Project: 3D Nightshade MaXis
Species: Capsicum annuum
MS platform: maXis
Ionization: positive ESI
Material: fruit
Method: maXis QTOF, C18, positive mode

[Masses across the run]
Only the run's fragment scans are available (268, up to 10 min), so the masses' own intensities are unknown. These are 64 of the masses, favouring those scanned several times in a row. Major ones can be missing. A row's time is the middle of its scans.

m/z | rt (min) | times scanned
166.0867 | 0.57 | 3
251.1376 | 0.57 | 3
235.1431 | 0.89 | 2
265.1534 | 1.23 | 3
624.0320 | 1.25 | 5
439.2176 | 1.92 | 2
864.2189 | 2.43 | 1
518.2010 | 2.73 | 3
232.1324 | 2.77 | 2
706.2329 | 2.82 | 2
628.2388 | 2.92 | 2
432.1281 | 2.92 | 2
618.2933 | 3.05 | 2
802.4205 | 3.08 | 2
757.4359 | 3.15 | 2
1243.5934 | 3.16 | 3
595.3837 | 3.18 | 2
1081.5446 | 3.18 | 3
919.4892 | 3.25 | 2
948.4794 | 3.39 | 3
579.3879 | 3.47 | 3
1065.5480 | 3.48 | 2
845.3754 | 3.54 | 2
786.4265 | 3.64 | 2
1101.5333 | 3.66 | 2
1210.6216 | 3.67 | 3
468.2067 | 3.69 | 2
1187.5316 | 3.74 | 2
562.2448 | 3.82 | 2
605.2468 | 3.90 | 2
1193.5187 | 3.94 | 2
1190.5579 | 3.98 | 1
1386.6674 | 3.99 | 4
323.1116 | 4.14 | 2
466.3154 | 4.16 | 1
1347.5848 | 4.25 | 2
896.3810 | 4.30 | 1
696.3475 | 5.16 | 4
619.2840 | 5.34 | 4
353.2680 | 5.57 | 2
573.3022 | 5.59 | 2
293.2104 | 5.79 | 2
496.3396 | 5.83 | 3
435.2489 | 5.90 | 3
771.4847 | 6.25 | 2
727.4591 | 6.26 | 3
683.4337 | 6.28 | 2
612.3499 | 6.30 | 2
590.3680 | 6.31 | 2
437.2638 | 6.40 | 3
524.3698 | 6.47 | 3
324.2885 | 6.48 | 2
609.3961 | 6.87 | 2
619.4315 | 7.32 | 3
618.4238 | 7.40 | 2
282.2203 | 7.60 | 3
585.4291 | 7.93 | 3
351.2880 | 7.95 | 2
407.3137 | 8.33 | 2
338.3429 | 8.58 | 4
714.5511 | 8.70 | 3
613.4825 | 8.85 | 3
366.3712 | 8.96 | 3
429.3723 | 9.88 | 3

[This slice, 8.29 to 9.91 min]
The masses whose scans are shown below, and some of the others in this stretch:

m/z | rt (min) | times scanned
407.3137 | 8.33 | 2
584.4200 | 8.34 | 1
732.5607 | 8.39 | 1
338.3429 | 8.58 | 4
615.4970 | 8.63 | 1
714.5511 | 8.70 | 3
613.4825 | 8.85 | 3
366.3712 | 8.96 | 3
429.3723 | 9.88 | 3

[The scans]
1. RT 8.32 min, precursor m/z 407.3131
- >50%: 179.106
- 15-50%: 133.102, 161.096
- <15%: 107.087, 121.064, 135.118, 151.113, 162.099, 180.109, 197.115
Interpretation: Ion C25H43O4+, likely [M+H]+ of C25H42O4; structure open.
Assigned peaks: m/z 121.064 C8H9O+ | m/z 133.102 C10H13+ | m/z 151.113 C10H15O+ | m/z 161.096 C11H13O+ | m/z 179.106 C11H15O2+
Candidates for C25H42O4 [M+H]+, with the chance of each: CCCCCCCCCCCCCC(=O)OC1CC(C)(C)C2=CC(=O)OC2(C)C1 (in silico) (0.21) | none of these (0.79)

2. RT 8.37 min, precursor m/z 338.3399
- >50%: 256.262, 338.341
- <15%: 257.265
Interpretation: Ion formula C22H44NO+; adduct and structure open. This scan alone may not settle the call.

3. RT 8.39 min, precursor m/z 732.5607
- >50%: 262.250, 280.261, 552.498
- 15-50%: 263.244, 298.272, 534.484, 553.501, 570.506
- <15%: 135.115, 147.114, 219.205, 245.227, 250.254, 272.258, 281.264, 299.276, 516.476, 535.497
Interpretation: Ion C40H78NO10+, likely [M+H]+ of C40H77NO10; structure open. Likely class: Sphingolipids.
Assigned peaks: m/z 245.227 C18H29+ | m/z 250.254 C17H32N+ | m/z 272.258 C16H34NO2+ | m/z 298.272 C18H36NO2+ | m/z 552.498 C34H66NO4+ (C6H12O6 lost) | m/z 570.506 C34H68NO5+ (C6H10O5 lost)

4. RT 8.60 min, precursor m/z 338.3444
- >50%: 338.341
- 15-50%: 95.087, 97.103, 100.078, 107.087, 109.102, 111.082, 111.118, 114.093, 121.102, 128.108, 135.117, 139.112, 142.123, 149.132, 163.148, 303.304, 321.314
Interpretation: Fragments with one fitting formula: 135.117 C10H15+, 128.108 C7H14NO+, 121.102 C9H13+, 111.118 C8H15+. No formula scored well. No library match.

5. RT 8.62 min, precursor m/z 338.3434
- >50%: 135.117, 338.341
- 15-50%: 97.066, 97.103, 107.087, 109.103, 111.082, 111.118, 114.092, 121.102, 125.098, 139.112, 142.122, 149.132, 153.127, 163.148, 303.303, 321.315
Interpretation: Likely the lipid FA 22:1 amide (C22H43NO, [M+H]+).
Assigned peaks: m/z 114.092 C6H12NO+ | m/z 121.102 C9H13+ | m/z 135.117 C10H15+ | m/z 139.112 C9H15O+ (C13H29N lost) | m/z 142.122 C8H16NO+ (C14H28 lost) | m/z 149.132 C11H17+ | m/z 153.127 C10H17O+ (C12H27N lost) | m/z 163.148 C12H19+ | m/z 303.303 C22H39+ (H2O + NH3 lost) | m/z 321.315 C22H41O+ (NH3 lost) | m/z 338.341 C22H44NO+ precursor

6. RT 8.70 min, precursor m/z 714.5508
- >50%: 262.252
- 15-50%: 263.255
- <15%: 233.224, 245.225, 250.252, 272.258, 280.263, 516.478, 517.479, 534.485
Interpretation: A weak lead: HexCer 34:2;O3, C40H75NO9, [M+H]+.
Assigned peaks: m/z 250.252 C17H32N+ | m/z 262.252 C18H32N+ | m/z 272.258 C16H34NO2+ | m/z 280.263 C18H34NO+ | m/z 516.478 C34H62NO2+ (C6H14O7 lost) | m/z 534.485 C34H64NO3+ (C6H12O6 lost)

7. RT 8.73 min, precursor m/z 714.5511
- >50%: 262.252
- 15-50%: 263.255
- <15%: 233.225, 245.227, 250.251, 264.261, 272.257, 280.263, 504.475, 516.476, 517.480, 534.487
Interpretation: A weak lead: HexCer 34:2;O3, C40H75NO9, [M+H]+.
Assigned peaks: m/z 245.227 C18H29+ | m/z 262.252 C18H32N+ | m/z 272.257 C16H34NO2+ | m/z 280.263 C18H34NO+ | m/z 504.475 C33H62NO2+ | m/z 516.476 C34H62NO2+ (C6H14O7 lost) | m/z 517.480 C31H65O5+ (C9H11NO4 lost) | m/z 534.487 C34H64NO3+ (C6H12O6 lost)

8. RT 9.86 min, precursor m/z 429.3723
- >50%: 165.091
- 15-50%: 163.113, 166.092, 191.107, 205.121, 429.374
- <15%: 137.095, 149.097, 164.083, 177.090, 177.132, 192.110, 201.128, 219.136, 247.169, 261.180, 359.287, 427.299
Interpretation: Ion formula C29H49O2+; adduct and structure open. This scan alone may not settle the call.
Assigned peaks: m/z 165.091 C10H13O2+ | m/z 191.107 C12H15O2+ | m/z 201.128 C14H17O+ | m/z 205.121 C13H17O2+ | m/z 247.169 C16H23O2+ (C13H26 lost) | m/z 429.374 C29H49O2+ precursor

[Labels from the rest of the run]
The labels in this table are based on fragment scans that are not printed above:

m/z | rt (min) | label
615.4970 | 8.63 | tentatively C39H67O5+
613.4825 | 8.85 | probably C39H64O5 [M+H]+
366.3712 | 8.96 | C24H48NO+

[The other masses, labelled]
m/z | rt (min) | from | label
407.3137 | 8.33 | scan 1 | probably C25H42O4 [M+H]+
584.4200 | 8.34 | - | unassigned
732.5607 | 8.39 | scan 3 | probably C40H77NO10 [M+H]+
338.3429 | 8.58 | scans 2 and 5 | likely FA 22:1 amide, C22H43NO [M+H]+, usually a lab contaminant
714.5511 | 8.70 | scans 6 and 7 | tentatively HexCer 34:2;O3, C40H75NO9 [M+H]+
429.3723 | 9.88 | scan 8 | probably C29H49O2+